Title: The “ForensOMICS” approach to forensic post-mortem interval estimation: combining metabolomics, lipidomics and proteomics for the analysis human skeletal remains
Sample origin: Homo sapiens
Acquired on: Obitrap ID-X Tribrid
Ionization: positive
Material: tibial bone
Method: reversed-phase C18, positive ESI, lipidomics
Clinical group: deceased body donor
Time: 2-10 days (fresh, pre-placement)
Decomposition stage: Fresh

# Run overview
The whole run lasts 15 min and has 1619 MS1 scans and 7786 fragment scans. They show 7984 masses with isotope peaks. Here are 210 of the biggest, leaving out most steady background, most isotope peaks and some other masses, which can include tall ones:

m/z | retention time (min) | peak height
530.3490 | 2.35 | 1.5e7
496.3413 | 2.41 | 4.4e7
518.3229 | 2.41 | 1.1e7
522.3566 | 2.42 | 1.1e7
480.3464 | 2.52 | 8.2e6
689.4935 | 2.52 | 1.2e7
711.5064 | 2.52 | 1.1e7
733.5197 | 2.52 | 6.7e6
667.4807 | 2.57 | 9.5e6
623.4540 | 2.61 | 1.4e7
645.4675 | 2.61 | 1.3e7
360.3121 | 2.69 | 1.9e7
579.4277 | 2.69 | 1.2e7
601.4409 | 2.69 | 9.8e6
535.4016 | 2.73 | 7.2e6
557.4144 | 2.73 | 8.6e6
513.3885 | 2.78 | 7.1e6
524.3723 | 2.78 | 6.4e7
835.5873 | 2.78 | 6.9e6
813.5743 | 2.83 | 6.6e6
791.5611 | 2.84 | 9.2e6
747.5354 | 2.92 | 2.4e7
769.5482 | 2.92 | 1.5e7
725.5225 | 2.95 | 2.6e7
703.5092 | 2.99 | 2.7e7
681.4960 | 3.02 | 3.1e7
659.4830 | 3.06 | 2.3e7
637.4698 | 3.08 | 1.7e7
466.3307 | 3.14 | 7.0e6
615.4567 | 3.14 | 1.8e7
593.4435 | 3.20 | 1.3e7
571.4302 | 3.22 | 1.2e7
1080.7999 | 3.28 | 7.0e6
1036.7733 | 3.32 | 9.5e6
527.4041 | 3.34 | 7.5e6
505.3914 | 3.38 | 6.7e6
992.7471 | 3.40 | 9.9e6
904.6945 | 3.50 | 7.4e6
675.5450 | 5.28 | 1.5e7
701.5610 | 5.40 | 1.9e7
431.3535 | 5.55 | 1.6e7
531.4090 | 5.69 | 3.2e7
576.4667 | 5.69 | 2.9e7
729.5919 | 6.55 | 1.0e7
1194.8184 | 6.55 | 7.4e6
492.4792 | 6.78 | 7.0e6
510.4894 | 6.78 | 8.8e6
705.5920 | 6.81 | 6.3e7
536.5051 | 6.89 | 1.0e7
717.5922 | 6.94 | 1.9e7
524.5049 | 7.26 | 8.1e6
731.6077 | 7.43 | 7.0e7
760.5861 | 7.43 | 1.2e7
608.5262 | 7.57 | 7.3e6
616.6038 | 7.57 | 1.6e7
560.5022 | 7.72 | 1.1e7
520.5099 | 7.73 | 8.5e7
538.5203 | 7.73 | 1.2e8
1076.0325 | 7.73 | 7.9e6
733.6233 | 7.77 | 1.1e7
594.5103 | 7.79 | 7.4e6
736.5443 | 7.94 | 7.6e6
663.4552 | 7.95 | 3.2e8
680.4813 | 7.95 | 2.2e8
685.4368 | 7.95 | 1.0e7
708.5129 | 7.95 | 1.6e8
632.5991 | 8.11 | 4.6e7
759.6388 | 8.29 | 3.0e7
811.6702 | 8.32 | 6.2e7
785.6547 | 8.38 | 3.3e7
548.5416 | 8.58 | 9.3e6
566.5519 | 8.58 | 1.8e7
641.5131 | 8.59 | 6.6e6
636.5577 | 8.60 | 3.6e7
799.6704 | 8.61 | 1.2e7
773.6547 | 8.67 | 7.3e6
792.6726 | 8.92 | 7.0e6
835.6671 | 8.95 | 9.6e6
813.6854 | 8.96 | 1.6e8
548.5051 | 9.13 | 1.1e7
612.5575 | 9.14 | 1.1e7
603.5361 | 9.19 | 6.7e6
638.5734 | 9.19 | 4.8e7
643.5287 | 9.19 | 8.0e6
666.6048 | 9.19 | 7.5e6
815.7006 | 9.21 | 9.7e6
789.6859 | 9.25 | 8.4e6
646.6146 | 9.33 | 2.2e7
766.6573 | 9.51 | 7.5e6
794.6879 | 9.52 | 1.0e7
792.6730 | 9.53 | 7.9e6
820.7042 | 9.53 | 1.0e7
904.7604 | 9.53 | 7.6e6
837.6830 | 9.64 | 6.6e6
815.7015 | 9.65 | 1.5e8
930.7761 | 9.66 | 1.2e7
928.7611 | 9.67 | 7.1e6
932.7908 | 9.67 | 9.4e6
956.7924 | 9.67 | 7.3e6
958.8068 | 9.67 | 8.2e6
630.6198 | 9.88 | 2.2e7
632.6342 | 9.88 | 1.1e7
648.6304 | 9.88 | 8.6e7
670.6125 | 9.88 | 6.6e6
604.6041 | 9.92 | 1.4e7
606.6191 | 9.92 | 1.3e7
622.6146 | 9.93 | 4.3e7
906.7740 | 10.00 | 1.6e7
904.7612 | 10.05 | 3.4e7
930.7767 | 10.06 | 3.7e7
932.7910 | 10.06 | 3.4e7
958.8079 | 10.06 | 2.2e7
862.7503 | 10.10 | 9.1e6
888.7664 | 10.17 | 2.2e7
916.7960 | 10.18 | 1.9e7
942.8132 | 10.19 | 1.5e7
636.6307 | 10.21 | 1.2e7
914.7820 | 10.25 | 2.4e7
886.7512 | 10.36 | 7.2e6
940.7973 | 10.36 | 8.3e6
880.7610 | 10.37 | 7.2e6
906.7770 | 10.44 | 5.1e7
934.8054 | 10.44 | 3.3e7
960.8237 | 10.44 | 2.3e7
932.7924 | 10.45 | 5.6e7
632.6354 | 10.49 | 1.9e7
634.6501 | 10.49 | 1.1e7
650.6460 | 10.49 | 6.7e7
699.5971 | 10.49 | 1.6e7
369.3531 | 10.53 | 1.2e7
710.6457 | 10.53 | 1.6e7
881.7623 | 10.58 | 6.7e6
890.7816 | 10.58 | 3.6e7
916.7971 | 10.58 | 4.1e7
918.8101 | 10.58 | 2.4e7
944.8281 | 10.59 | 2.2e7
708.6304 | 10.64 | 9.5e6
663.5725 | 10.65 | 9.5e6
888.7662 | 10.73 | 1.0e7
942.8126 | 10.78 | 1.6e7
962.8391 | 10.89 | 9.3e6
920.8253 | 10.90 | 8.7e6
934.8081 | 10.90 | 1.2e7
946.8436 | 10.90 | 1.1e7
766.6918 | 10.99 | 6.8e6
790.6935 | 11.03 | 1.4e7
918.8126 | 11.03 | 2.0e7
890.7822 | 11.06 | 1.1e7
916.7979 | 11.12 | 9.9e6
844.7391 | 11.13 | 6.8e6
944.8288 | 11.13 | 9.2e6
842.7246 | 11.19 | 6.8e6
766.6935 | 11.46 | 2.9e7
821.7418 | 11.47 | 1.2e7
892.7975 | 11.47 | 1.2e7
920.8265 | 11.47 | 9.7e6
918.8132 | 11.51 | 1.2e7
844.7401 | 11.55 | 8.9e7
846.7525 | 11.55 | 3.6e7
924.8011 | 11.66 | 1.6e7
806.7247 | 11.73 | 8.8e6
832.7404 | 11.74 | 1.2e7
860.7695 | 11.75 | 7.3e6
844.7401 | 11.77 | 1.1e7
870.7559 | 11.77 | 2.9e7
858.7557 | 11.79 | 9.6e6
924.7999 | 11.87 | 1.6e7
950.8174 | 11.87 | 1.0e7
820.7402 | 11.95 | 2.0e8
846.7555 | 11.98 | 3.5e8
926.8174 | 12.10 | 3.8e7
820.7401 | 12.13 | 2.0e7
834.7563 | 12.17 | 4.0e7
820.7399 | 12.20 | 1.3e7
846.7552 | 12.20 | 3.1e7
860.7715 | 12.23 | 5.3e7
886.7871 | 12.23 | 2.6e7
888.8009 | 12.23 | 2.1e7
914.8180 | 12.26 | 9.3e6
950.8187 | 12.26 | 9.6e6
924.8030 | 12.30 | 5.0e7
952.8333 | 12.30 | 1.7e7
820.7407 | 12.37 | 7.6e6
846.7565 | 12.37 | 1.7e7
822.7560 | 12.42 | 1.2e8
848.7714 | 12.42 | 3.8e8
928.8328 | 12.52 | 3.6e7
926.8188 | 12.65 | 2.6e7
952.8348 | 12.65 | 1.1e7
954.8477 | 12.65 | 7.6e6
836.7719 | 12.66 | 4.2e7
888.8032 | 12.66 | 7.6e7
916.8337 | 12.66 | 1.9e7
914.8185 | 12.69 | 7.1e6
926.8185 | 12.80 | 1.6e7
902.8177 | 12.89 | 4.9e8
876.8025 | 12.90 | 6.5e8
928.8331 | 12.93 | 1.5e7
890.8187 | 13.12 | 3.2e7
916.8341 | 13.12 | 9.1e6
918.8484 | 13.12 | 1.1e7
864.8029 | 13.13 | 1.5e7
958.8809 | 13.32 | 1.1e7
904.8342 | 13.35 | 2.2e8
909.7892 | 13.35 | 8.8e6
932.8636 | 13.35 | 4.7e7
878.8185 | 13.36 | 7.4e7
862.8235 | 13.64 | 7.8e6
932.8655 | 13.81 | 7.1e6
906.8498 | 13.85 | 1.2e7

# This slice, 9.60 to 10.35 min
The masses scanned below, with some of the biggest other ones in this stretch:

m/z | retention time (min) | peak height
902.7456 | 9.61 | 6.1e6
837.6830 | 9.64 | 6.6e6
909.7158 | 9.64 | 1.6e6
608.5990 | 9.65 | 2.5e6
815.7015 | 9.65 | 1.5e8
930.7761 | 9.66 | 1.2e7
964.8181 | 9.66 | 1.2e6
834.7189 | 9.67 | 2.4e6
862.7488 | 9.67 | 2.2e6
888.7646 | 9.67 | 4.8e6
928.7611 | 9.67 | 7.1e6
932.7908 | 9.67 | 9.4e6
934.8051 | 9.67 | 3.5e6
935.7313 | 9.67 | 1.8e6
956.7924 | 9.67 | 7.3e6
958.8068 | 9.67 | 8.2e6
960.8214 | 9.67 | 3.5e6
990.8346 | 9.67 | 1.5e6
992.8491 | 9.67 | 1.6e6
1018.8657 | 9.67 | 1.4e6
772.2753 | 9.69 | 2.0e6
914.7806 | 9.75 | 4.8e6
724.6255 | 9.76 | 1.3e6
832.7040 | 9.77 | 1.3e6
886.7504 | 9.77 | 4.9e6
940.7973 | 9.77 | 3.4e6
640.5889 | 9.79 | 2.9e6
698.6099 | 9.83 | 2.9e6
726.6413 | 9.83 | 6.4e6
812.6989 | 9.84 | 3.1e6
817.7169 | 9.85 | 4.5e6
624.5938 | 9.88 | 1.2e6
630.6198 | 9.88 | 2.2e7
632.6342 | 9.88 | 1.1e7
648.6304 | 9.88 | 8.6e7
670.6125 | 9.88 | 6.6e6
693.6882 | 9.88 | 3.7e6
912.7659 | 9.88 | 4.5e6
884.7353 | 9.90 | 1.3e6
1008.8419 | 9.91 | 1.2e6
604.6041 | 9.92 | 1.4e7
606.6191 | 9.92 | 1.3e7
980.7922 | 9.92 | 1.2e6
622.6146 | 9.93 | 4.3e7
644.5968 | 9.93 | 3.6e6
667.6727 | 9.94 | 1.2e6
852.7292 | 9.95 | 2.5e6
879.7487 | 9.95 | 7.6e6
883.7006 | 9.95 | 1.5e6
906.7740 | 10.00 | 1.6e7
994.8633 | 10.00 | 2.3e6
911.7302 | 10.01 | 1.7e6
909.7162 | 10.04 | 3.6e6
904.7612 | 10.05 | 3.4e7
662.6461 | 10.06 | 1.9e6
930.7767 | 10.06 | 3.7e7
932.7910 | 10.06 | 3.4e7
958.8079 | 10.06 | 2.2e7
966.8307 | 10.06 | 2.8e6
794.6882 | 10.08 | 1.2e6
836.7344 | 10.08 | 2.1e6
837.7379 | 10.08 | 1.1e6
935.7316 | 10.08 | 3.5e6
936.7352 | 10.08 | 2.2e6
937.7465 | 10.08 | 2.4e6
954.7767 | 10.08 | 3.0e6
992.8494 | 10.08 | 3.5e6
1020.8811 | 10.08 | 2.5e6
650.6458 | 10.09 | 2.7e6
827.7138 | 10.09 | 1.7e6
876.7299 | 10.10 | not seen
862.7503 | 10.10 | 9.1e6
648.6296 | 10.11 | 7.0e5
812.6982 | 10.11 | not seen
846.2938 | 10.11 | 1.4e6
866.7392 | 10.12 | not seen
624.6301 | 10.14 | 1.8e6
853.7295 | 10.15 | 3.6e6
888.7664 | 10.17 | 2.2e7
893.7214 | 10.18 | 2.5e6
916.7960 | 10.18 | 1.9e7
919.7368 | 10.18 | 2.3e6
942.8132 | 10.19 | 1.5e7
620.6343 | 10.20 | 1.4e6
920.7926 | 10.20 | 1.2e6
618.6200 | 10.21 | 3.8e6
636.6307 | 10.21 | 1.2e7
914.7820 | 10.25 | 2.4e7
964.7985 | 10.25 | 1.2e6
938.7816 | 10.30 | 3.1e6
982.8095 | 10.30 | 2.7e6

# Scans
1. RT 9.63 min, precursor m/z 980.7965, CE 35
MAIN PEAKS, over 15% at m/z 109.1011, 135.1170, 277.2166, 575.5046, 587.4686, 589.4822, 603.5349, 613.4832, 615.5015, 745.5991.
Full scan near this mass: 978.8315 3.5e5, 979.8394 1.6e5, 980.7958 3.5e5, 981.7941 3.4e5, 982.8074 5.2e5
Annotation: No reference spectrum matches. Formula: undetermined. Small ions: 135.1170 C10H15+, 109.1011 C8H13+.

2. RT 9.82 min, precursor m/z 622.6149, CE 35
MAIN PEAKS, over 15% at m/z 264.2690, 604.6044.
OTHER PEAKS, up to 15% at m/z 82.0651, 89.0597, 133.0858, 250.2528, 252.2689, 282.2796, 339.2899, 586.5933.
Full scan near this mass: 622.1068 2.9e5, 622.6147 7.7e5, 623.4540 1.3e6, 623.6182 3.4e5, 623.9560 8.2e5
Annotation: Fragments are those of a ceramide. Mass fits Cer 18:1;O2/22:0, C40H79NO3, as [M+H]+. Double-bond positions are not determined.
Fragment ions: 252.2689 C17H34N+; 264.2690 C18H34N+; 282.2796 C18H36NO+; 586.5933 C40H76NO+ (2 H2O lost); 604.6044 C40H78NO2+ (H2O lost)

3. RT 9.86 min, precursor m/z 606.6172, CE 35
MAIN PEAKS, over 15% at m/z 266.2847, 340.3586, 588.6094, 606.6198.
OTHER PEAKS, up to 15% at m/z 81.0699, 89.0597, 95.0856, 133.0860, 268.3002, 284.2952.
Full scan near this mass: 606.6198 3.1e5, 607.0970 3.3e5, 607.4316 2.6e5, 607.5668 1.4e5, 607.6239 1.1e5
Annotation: Composition C40H80NO2+; not identified further. Estimated probability 1.00. Class: Sphingolipids.
Candidates for C40H79NO2 [M+H]+, with the chance of each: N-[(E,2S,3R)-3-hydroxyoctadec-4-en-2-yl]docosanamide, CCCCCCCCCCCCCC=CC(O)C(C)NC(=O)CCCCCCCCCCCCCCCCCCCCC, p=0.43; CCCCCCCCCCCCCC=CC(O)CCNC(=O)CCCCCCCCCCCCCCCCCCCCC (in silico), p=0.03; CCCCCCCCCCCCCC=CCC(CO)NC(=O)CCCCCCCCCCCCCCCCCCCCC (in silico), p=0.03; not listed, p=0.51
Fragment ions: 266.2847 C18H36N+; 284.2952 C18H38NO+; 340.3586 C22H46NO+; 588.6094 C40H78NO+ (H2O lost); 606.6198 C40H80NO2+ (precursor)

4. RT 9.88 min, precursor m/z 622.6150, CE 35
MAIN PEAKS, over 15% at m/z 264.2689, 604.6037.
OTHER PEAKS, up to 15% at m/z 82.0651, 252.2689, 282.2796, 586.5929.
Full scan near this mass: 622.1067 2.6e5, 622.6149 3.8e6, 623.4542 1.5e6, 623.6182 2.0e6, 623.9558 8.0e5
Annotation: Lipid: Cer 18:1;O2/22:0 (C40H79NO3, [M+H]+).
Fragment ions: 252.2689 C17H34N+; 264.2689 C18H34N+; 282.2796 C18H36NO+; 586.5929 C40H76NO+ (2 H2O lost); 604.6037 C40H78NO2+ (H2O lost)

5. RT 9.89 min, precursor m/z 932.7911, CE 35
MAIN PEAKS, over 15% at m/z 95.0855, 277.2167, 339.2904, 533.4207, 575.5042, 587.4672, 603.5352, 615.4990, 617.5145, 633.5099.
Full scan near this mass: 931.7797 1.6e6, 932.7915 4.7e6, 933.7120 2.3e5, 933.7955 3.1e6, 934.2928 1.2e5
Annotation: Best ion formula, uncertain: C57H106NO8+.
Fragment ions: 95.0855 C7H11+; 277.2167 C18H29O2+; 339.2904 C21H39O3+; 533.4207 C33H57O5+; 575.5042 C37H67O4+; 587.4672 C37H63O5+; 603.5352 C39H71O4+; 615.4990 C39H67O5+; 617.5145 C39H69O5+; 633.5099 C39H69O6+

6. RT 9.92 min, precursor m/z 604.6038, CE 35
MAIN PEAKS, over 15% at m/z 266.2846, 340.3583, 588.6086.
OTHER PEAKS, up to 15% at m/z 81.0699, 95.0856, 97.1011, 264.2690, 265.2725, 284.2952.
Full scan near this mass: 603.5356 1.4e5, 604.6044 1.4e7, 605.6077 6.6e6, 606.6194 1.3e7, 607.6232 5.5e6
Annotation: Elutes with scan 4, whose fragments include this mass, so it may be a piece formed before the scan. From this scan alone: Composition C40H78NO2+; not identified further. Estimated probability 0.93.
Fragment ions: 264.2690 C18H34N+; 266.2846 C18H36N+; 284.2952 C18H38NO+; 340.3583 C22H46NO+

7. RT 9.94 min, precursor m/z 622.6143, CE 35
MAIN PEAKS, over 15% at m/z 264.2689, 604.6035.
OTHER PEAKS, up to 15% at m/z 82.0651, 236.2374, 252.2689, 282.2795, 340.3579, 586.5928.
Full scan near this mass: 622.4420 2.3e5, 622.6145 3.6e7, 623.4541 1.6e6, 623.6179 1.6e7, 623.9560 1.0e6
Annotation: Cer 18:1;O2/22:0, C40H79NO3, [M+H]+; ceramide by its class-specific fragments.
Fragment ions: 236.2374 C16H30N+; 252.2689 C17H34N+; 264.2689 C18H34N+; 282.2795 C18H36NO+; 586.5928 C40H76NO+ (2 H2O lost); 604.6035 C40H78NO2+ (H2O lost)

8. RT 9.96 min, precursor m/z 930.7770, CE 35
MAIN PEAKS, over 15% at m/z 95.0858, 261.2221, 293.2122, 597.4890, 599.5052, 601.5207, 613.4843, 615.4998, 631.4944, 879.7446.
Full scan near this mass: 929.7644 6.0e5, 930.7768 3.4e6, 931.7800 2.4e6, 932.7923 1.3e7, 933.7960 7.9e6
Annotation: Composition C57H104NO8+; not identified further. Estimated probability 0.90. Class: Glycerolipids.
Fragment ions: 95.0858 C7H11+; 261.2221 C18H29O+; 293.2122 C18H29O3+; 597.4890 C39H65O4+; 599.5052 C39H67O4+; 601.5207 C39H69O4+; 613.4843 C39H65O5+; 615.4998 C39H67O5+; 631.4944 C39H67O6+

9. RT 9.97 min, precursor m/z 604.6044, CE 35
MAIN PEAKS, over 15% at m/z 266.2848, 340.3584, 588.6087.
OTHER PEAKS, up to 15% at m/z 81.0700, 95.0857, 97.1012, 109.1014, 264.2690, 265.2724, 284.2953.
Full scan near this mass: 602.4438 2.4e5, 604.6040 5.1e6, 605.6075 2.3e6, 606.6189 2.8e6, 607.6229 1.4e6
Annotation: Comes out with scan 4, which has this ion among its fragments, so it may be a piece formed before the scan. Without that clue: Composition C40H78NO2+; not identified further. Estimated probability 0.93.
Fragment ions: 266.2848 C18H36N+; 284.2953 C18H38NO+; 340.3584 C22H46NO+

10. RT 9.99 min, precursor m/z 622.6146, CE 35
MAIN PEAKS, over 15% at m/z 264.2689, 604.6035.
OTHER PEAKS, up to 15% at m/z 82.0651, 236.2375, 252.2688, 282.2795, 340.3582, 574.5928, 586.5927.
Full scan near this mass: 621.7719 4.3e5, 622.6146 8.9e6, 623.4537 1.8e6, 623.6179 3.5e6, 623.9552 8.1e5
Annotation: The fragments point to ceramide: Cer 18:1;O2/22:0, C40H79NO3, [M+H]+.
Fragment ions: 236.2375 C16H30N+; 252.2688 C17H34N+; 264.2689 C18H34N+; 282.2795 C18H36NO+; 586.5927 C40H76NO+ (2 H2O lost); 604.6035 C40H78NO2+ (H2O lost)

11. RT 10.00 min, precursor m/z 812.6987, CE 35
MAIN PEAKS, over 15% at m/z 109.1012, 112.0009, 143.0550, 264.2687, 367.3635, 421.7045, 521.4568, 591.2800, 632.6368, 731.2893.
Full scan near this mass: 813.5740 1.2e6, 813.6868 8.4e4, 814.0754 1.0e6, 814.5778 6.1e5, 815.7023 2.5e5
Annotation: The fragments point to hexosylceramide: HexCer 18:1;O2/24:0, C48H93NO8, [M+H]+.
Fragment ions: 109.1012 C8H13+; 264.2687 C18H34N+; 521.4568 C33H61O4+; 632.6368 C42H82NO2+ (C6H12O6 lost)

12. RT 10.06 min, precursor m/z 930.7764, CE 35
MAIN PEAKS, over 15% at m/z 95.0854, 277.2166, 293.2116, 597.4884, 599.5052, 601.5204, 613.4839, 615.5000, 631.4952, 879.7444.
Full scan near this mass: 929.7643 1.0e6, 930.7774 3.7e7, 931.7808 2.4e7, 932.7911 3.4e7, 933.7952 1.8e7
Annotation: Best ion formula, uncertain: C57H104NO8+.
Fragment ions: 95.0854 C7H11+; 277.2166 C18H29O2+; 293.2116 C18H29O3+; 597.4884 C39H65O4+; 599.5052 C39H67O4+; 601.5204 C39H69O4+; 613.4839 C39H65O5+; 615.5000 C39H67O5+; 631.4952 C39H67O6+

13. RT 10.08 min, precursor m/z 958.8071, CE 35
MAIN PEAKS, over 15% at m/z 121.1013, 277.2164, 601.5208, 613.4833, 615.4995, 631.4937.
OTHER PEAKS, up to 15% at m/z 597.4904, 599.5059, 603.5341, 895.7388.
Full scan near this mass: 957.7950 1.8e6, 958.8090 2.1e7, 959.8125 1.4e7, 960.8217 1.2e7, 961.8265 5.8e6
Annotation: C59H108NO8+; most likely C59H104O8 as [M+NH4]+. No structure assigned. Estimated probability 0.85.
Fragment ions: 121.1013 C9H13+; 277.2164 C18H29O2+; 599.5059 C39H67O4+; 601.5208 C39H69O4+; 603.5341 C39H71O4+; 613.4833 C39H65O5+; 615.4995 C39H67O5+; 631.4937 C39H67O6+; 895.7388 C57H99O7+

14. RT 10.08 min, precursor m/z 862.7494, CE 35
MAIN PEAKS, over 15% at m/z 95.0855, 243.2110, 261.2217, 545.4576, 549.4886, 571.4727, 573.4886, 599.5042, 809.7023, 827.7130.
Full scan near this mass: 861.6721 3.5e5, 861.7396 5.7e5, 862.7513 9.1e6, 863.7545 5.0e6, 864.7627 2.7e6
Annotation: C53H100NO7+; most likely C53H96O7 as [M+NH4]+. No structure assigned. Estimated probability 0.97. Class: Glycerolipids.
Fragment ions: 95.0855 C7H11+; 243.2110 C18H27+; 261.2217 C18H29O+; 545.4576 C35H61O4+; 549.4886 C35H65O4+; 573.4886 C37H65O4+; 809.7023 C53H93O5+ (2 H2O + NH3 lost); 827.7130 C53H95O6+ (H2O + NH3 lost)

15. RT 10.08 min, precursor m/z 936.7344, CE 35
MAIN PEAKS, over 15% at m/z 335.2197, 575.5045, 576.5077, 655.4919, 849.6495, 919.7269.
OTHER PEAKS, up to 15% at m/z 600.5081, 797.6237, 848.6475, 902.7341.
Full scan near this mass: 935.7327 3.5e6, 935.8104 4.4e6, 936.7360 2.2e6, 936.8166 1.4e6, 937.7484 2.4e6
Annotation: Best ion formula, uncertain: C57H100NaO8+.

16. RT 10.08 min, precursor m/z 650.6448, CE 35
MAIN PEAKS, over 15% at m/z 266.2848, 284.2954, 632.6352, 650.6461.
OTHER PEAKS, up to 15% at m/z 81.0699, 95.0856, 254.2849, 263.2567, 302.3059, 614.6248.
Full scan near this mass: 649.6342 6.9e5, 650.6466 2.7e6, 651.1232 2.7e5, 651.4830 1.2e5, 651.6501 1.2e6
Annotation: Composition C42H84NO3+; not identified further. Estimated probability 1.00. Class: Sphingolipids.
Fragment ions: 81.0699 C6H9+; 95.0856 C7H11+; 266.2848 C18H36N+; 284.2954 C18H38NO+; 302.3059 C18H40NO2+; 614.6248 C42H80NO+ (2 H2O lost); 632.6352 C42H82NO2+ (H2O lost); 650.6461 C42H84NO3+ (precursor)

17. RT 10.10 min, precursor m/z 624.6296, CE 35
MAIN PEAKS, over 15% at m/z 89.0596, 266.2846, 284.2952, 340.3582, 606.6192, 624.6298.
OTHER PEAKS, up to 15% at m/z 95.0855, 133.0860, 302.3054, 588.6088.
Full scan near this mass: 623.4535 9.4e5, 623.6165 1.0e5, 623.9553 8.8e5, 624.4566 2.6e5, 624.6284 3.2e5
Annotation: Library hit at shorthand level: Cer 40:0;O2 | C40H81NO3 | [M+H]+. Class: ceramide.
Fragment ions: 95.0855 C7H11+; 266.2846 C18H36N+; 284.2952 C18H38NO+; 302.3054 C18H40NO2+; 340.3582 C22H46NO+; 588.6088 C40H78NO+ (2 H2O lost); 606.6192 C40H80NO2+ (H2O lost); 624.6298 C40H82NO3+ (precursor)

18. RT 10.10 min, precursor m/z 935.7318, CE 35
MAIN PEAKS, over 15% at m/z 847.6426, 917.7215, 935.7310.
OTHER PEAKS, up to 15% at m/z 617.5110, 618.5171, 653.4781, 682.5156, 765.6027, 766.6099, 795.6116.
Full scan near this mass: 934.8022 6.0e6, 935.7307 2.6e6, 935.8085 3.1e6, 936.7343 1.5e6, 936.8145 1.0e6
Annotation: Best ion formula, uncertain: C57H100NaO8+. The spectrum may be mixed.
Fragment ions: 617.5110 C37H70NaO5+; 653.4781 C41H65O6+; 847.6426 C52H88NaO7+ (C5H12O lost); 917.7215 C57H98NaO7+ (H2O lost); 935.7310 C57H100NaO8+ (precursor)

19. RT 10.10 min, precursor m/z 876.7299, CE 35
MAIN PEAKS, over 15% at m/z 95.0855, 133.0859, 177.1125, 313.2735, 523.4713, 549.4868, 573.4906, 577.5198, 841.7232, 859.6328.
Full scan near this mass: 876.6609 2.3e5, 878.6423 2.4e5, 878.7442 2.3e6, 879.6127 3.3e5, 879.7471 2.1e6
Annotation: Best ion formula, uncertain: C53H98NO8+. This spectrum alone may not be enough to confirm it. Estimated probability 0.66.
Fragment ions: 95.0855 C7H11+; 313.2735 C19H37O3+; 523.4713 C33H63O4+; 549.4868 C35H65O4+; 577.5198 C37H69O4+

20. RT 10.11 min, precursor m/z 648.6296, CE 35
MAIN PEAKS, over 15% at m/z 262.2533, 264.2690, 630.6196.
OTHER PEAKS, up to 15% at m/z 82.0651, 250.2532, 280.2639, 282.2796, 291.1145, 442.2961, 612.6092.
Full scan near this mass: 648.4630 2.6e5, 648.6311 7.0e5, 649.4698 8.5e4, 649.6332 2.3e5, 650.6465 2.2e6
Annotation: Cer 42:2;O2, C42H81NO3, [M+H]+; ceramide by its class-specific fragments.
Fragment ions: 82.0651 C5H8N+; 250.2532 C17H32N+; 262.2533 C18H32N+; 264.2690 C18H34N+; 280.2639 C18H34NO+; 282.2796 C18H36NO+; 612.6092 C42H78NO+ (2 H2O lost); 630.6196 C42H80NO2+ (H2O lost)

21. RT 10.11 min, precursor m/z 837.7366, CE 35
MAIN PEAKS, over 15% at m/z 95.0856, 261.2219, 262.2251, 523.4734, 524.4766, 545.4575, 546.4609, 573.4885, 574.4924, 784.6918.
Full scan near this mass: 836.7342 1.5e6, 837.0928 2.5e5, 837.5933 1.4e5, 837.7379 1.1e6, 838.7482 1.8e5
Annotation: Best ion formula, uncertain: C55H97O5+. This scan alone may not settle the call.

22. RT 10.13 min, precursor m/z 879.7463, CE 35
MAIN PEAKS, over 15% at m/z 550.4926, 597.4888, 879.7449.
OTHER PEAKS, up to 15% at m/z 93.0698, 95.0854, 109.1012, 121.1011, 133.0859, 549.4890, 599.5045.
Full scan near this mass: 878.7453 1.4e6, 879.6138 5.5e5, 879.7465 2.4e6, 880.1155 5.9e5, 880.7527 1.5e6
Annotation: Best ion formula, uncertain: C57H99O6+. Estimated probability 0.59.
Fragment ions: 93.0698 C7H9+; 95.0854 C7H11+; 109.1012 C8H13+; 121.1011 C9H13+; 549.4890 C35H65O4+; 597.4888 C39H65O4+; 599.5045 C39H67O4+; 879.7449 C57H99O6+ (precursor)

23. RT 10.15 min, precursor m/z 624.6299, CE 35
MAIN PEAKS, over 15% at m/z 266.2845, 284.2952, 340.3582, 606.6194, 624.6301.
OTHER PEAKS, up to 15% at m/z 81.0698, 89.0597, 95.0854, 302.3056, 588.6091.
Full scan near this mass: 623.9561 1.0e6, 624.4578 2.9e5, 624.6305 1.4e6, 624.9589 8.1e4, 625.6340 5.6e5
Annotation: Lipid Cer 40:0;O2 (C40H81NO3, [M+H]+), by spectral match. Compound class: ceramide.
Fragment ions: 95.0854 C7H11+; 266.2845 C18H36N+; 284.2952 C18H38NO+; 302.3056 C18H40NO2+; 340.3582 C22H46NO+; 588.6091 C40H78NO+ (2 H2O lost); 606.6194 C40H80NO2+ (H2O lost); 624.6301 C40H82NO3+ (precursor)

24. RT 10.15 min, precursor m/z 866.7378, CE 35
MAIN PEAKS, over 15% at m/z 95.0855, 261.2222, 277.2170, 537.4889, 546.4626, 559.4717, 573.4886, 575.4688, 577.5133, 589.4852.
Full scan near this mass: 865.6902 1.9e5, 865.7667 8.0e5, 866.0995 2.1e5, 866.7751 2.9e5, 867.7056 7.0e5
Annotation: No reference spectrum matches. Formula: undetermined. Small ions: 95.0855 C7H11+.

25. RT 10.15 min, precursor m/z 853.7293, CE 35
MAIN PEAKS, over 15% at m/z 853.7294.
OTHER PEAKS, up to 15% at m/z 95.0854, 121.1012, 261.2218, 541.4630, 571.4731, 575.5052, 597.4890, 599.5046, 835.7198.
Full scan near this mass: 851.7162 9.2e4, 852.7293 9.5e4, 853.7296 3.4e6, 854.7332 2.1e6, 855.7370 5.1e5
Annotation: C55H97O6+; most likely C55H96O6 as [M+H]+. No structure assigned. Estimated probability 0.84. Class: Glycerolipids.
Fragment ions: 95.0854 C7H11+; 121.1012 C9H13+; 261.2218 C18H29O+; 541.4630 C36H61O3+; 571.4731 C37H63O4+; 575.5052 C37H67O4+; 597.4890 C39H65O4+; 599.5046 C39H67O4+; 835.7198 C55H95O5+ (H2O lost); 853.7294 C55H97O6+ (precursor)

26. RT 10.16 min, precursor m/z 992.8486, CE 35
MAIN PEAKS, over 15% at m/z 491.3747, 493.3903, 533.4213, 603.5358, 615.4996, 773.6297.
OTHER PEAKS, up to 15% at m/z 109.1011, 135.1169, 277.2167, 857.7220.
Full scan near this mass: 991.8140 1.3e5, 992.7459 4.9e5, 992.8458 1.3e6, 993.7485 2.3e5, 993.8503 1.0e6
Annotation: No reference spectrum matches. Formula: undetermined. Small ions: 135.1169 C10H15+, 109.1011 C8H13+.

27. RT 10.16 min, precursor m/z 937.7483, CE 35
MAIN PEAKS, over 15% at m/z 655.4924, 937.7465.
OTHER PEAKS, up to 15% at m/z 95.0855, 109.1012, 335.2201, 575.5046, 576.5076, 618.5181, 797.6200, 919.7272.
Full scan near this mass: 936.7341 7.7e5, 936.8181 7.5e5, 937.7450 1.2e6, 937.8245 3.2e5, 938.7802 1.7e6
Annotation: Best ion formula, uncertain: C57H102NaO8+.
Fragment ions: 95.0855 C7H11+; 109.1012 C8H13+; 335.2201 C18H32NaO4+; 575.5046 C37H67O4+; 937.7465 C57H102NaO8+ (precursor)

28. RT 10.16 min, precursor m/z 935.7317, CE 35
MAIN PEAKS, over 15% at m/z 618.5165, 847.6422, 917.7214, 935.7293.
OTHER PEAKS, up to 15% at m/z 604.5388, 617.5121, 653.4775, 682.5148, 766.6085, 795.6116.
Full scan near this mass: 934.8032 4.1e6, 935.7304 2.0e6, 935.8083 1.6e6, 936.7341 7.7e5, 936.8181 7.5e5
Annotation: Best ion formula, uncertain: C57H100NaO8+.
Fragment ions: 847.6422 C52H88NaO7+ (C5H12O lost); 917.7214 C57H98NaO7+ (H2O lost); 935.7293 C57H100NaO8+ (precursor)

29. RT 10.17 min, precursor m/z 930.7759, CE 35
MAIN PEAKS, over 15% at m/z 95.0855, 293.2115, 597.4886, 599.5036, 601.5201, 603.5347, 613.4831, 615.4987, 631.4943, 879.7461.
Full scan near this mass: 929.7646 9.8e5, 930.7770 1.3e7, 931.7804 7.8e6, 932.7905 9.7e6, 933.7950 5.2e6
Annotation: Best ion formula, uncertain: C57H104NO8+.
Fragment ions: 95.0855 C7H11+; 293.2115 C18H29O3+; 597.4886 C39H65O4+; 599.5036 C39H67O4+; 601.5201 C39H69O4+; 603.5347 C39H71O4+; 613.4831 C39H65O5+; 615.4987 C39H67O5+; 631.4943 C39H67O6+

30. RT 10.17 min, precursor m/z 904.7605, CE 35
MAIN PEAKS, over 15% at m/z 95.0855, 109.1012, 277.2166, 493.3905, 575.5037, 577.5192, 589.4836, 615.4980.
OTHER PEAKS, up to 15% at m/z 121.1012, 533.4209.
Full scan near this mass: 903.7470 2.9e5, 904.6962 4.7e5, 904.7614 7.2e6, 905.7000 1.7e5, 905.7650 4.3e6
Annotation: Best ion formula, uncertain: C55H102NO8+.
Fragment ions: 95.0855 C7H11+; 109.1012 C8H13+; 121.1012 C9H13+; 277.2166 C18H29O2+; 493.3905 C30H53O5+; 533.4209 C33H57O5+; 575.5037 C37H67O4+; 577.5192 C37H69O4+; 589.4836 C37H65O5+; 615.4980 C39H67O5+

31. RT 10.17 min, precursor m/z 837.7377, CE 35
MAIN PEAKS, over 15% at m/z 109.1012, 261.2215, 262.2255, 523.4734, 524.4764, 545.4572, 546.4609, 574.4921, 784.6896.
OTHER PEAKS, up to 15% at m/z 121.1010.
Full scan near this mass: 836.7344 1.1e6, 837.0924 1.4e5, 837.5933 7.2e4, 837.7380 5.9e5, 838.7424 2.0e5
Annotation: Composition C51H98NO7+; not identified further. What was isolated is the M+1 isotope of that ion.

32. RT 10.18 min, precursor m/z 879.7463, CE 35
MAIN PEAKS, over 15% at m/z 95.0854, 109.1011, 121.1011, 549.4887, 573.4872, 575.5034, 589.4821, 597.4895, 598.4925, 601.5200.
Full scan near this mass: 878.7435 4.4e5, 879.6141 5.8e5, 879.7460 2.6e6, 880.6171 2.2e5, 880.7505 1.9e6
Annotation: C57H99O6+; most likely C57H98O6 as [M+H]+. No structure assigned. Estimated probability 0.91.
Fragment ions: 95.0854 C7H11+; 109.1011 C8H13+; 121.1011 C9H13+; 549.4887 C35H65O4+; 573.4872 C37H65O4+; 575.5034 C37H67O4+; 589.4821 C37H65O5+; 597.4895 C39H65O4+; 601.5200 C39H69O4+

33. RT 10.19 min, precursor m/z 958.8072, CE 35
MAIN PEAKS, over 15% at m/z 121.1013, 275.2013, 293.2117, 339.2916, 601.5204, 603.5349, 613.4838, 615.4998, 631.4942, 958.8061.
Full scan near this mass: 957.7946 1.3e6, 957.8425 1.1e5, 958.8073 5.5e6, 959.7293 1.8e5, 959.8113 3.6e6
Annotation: Best ion formula, uncertain: C59H108NO8+. Estimated probability 0.88. Class: Glycerolipids.
Fragment ions: 121.1013 C9H13+; 275.2013 C18H27O2+; 293.2117 C18H29O3+; 339.2916 C24H37N+•; 601.5204 C39H69O4+; 603.5349 C39H71O4+; 613.4838 C39H65O5+; 615.4998 C39H67O5+; 631.4942 C39H67O6+; 958.8061 C59H108NO8+ (precursor)

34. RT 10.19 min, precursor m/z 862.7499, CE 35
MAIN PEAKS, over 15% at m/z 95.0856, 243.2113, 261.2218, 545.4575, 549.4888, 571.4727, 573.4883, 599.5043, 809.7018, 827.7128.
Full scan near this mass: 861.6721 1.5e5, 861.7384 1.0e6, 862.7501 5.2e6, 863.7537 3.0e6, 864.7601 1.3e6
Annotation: C53H100NO7+; most likely C53H96O7 as [M+NH4]+. No structure assigned. Estimated probability 0.97. Class: Glycerolipids.
Fragment ions: 95.0856 C7H11+; 243.2113 C18H27+; 261.2218 C18H29O+; 545.4575 C35H61O4+; 549.4888 C35H65O4+; 573.4883 C37H65O4+; 809.7018 C53H93O5+ (2 H2O + NH3 lost); 827.7128 C53H95O6+ (H2O + NH3 lost)

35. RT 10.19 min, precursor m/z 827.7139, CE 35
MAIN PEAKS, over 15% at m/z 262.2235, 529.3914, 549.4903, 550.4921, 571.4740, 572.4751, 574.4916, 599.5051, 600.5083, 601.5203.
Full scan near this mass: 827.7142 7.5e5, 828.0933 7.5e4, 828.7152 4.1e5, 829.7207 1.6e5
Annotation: Appears at about the same time as scan 14, and together they fit one molecule, C53H96O7, as [M+NH4]+ there and [M+H-H2O]+ here. That would make the ion C53H95O6+.

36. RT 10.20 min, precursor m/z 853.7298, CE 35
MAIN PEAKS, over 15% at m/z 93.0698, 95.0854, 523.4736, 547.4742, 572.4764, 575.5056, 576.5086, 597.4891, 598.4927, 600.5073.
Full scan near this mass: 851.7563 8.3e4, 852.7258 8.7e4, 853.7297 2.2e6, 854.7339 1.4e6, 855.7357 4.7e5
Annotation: Best ion formula, uncertain: C55H97O6+. Estimated probability 0.75.
Fragment ions: 93.0698 C7H9+; 95.0854 C7H11+; 523.4736 C33H63O4+; 547.4742 C35H63O4+; 575.5056 C37H67O4+; 597.4891 C39H65O4+

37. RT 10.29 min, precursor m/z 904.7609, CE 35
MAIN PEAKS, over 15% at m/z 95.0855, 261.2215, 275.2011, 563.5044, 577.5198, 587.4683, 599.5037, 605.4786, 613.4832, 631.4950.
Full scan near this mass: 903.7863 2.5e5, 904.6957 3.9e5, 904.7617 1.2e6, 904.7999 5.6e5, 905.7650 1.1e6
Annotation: Best ion formula, uncertain: C55H102NO8+.
Fragment ions: 95.0855 C7H11+; 261.2215 C18H29O+; 275.2011 C18H27O2+; 563.5044 C36H67O4+; 577.5198 C37H69O4+; 587.4683 C37H63O5+; 599.5037 C39H67O4+; 605.4786 C37H65O6+; 631.4950 C39H67O6+

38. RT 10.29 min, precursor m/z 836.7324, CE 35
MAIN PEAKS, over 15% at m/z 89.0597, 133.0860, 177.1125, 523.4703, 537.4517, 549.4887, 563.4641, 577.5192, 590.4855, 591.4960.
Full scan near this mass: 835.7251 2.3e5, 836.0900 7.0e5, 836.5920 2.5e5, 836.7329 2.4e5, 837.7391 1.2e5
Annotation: Best ion formula, uncertain: C51H98NO7+. The spectrum may be mixed.
Fragment ions: 523.4703 C33H63O4+; 537.4517 C33H61O5+; 549.4887 C35H65O4+; 577.5192 C37H69O4+

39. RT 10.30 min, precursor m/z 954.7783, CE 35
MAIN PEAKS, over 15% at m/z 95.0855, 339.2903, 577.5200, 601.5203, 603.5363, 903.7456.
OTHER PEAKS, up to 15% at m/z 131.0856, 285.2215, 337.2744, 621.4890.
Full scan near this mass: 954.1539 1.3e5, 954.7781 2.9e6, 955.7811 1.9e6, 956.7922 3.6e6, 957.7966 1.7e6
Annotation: Best ion formula, uncertain: C57H105NNaO8+. Another ion of the same compound would help confirm this. Estimated probability 0.79.
Fragment ions: 95.0855 C7H11+; 131.0856 C10H11+; 285.2215 C20H29O+; 337.2744 C21H37O3+; 339.2903 C21H39O3+; 577.5200 C37H69O4+; 601.5203 C39H69O4+; 603.5363 C39H71O4+

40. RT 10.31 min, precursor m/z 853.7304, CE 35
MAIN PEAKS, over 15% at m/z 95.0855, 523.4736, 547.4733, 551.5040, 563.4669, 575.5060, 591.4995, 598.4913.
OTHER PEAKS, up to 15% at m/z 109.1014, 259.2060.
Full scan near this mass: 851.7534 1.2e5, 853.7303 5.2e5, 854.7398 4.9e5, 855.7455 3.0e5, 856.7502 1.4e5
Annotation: Best ion formula, uncertain: C55H97O6+.
Fragment ions: 95.0855 C7H11+; 109.1014 C8H13+; 259.2060 C18H27O+; 523.4736 C33H63O4+; 547.4733 C35H63O4+; 551.5040 C35H67O4+; 563.4669 C35H63O5+; 591.4995 C37H67O5+

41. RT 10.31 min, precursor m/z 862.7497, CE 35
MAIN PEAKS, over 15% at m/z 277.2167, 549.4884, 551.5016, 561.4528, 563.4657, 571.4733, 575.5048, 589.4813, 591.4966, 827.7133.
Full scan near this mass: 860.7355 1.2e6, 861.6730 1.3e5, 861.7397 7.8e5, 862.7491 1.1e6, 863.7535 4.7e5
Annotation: Best ion formula, uncertain: C53H100NO7+.
Fragment ions: 277.2167 C18H29O2+; 549.4884 C35H65O4+; 551.5016 C35H67O4+; 561.4528 C35H61O5+; 563.4657 C35H63O5+; 575.5048 C37H67O4+; 589.4813 C37H65O5+; 591.4966 C37H67O5+; 827.7133 C53H95O6+ (H2O + NH3 lost)

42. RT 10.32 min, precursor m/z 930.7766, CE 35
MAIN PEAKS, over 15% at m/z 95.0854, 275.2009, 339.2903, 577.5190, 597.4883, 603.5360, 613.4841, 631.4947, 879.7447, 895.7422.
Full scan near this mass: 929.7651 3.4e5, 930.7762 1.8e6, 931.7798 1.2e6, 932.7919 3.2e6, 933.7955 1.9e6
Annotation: Best ion formula, uncertain: C57H104NO8+.
Fragment ions: 95.0854 C7H11+; 275.2009 C18H27O2+; 339.2903 C21H39O3+; 577.5190 C37H69O4+; 597.4883 C39H65O4+; 603.5360 C39H71O4+; 613.4841 C39H65O5+; 631.4947 C39H67O6+; 895.7422 C57H99O7+ (H2O + NH3 lost)

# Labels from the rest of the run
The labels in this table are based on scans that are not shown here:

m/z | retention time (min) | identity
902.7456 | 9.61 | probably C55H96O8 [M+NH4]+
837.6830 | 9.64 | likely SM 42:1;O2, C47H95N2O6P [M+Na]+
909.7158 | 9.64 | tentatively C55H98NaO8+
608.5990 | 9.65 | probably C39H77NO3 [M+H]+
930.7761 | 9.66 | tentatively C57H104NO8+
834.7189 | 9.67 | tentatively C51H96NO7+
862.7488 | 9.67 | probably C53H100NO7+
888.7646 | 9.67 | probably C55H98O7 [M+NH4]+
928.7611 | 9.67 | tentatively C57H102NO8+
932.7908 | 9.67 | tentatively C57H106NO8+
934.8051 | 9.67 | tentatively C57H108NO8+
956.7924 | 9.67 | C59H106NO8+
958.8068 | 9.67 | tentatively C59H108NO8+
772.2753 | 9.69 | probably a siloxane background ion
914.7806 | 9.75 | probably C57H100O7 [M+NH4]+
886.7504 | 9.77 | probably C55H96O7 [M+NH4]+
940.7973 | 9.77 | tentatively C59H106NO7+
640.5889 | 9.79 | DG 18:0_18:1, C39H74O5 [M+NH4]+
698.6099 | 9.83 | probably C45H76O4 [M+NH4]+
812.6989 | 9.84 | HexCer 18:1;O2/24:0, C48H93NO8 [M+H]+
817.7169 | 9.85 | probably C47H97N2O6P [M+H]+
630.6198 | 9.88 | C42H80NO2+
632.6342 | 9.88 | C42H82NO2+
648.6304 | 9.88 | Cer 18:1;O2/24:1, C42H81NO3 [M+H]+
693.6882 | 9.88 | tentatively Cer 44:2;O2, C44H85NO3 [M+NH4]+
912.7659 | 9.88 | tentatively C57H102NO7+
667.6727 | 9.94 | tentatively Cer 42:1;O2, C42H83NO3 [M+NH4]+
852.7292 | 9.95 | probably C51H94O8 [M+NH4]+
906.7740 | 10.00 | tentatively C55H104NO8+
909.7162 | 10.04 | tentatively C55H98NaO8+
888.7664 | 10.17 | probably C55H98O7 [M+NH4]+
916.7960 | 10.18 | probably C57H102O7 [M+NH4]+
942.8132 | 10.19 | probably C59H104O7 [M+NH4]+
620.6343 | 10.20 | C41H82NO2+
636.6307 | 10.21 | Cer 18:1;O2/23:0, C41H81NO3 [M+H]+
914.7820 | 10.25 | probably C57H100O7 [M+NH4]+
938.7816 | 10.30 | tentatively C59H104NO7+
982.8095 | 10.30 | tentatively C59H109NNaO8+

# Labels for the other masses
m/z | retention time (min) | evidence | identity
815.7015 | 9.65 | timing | probably [M+H]+ of the molecule that gives 837.6830 (likely SM 42:1;O2)
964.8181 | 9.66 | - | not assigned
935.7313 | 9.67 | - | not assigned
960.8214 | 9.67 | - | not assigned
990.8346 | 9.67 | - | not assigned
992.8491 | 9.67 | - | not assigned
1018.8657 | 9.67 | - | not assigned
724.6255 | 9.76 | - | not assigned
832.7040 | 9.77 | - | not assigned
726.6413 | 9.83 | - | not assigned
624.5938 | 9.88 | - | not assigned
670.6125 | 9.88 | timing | probably [M+Na]+ of the molecule that gives 648.6304 (Cer 18:1;O2/24:1)
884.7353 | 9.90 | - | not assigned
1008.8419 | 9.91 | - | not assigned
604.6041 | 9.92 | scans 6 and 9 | C40H78NO2+
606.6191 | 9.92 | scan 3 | C40H80NO2+
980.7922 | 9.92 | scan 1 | not assigned
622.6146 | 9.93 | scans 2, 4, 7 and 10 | Cer 18:1;O2/22:0, C40H79NO3 [M+H]+
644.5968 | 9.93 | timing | probably [M+Na]+ of the molecule that gives 622.6146 (Cer 18:1;O2/22:0)
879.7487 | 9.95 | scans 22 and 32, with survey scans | probably an isotope peak of 878.7454, and not the ion that its scan alone suggests
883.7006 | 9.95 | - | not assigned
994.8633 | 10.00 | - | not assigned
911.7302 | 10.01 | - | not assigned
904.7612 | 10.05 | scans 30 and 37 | tentatively C55H102NO8+
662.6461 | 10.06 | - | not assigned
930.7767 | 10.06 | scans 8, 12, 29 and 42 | C57H104NO8+
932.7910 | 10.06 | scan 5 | tentatively C57H106NO8+
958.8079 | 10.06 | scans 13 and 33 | probably C59H104O8 [M+NH4]+
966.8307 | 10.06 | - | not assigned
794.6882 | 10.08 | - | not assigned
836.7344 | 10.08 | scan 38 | tentatively C51H98NO7+ (the spectrum may be mixed)
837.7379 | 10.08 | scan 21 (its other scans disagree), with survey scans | probably an isotope peak of 836.7344, and not the ion that its scan alone suggests
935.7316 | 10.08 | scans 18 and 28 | tentatively C57H100NaO8+ (the spectrum may be mixed)
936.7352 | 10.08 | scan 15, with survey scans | probably an isotope peak of 935.7316
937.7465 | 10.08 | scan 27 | tentatively C57H102NaO8+
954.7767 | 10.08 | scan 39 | tentatively C57H105NNaO8+
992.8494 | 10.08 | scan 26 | not assigned
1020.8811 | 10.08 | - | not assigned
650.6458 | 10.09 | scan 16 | C42H84NO3+
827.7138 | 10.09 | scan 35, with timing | probably [M+H-H2O]+ of the molecule that gives 862.7503 (C53H96O7)
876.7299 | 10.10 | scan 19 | tentatively C53H98NO8+ (not in the survey scan, so doubtful)
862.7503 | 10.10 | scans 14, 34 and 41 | probably C53H96O7 [M+NH4]+
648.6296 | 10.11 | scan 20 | Cer 42:2;O2, C42H81NO3 [M+H]+
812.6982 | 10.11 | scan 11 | HexCer 18:1;O2/24:0, C48H93NO8 [M+H]+ (not in the survey scan, so doubtful)
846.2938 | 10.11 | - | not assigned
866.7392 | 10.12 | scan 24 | not assigned
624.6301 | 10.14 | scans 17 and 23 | putatively Cer 40:0;O2, C40H81NO3 [M+H]+
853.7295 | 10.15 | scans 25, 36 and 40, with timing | probably [M+H-H2O]+ of the molecule that gives 888.7664 (C55H98O7)
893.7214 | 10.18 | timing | probably [M+Na]+ of the molecule that gives 888.7664 (C55H98O7)
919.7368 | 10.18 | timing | probably [M+Na]+ of the molecule that gives 914.7820 (C57H100O7)
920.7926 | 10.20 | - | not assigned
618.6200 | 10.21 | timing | probably [M+H-H2O]+ of the molecule that gives 636.6307 (Cer 18:1;O2/23:0)
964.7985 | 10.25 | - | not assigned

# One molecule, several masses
- At 9.64 min, 2 masses probably come from one molecule, likely SM 42:1;O2 (C47H95N2O6P): 837.6830 [M+Na]+ and 815.7015 [M+H]+.
- At 9.88 min, 2 masses probably come from one molecule, Cer 18:1;O2/24:1 (C42H81NO3): 648.6304 [M+H]+ and 670.6125 [M+Na]+.
- At 9.93 min, 2 masses probably come from one molecule, Cer 18:1;O2/22:0 (C40H79NO3): 622.6146 [M+H]+ and 644.5968 [M+Na]+.
- At 10.10 min, 2 masses probably come from one molecule, C53H96O7: 862.7503 [M+NH4]+ and 827.7138 [M+H-H2O]+.
- At 10.17 min, 3 masses probably come from one molecule, C55H98O7: 888.7664 [M+NH4]+, 893.7214 [M+Na]+ and 853.7295 [M+H-H2O]+.
- At 10.21 min, 2 masses probably come from one molecule, Cer 18:1;O2/23:0 (C41H81NO3): 636.6307 [M+H]+ and 618.6200 [M+H-H2O]+.
- At 10.25 min, 2 masses probably come from one molecule, C57H100O7: 914.7820 [M+NH4]+ and 919.7368 [M+Na]+.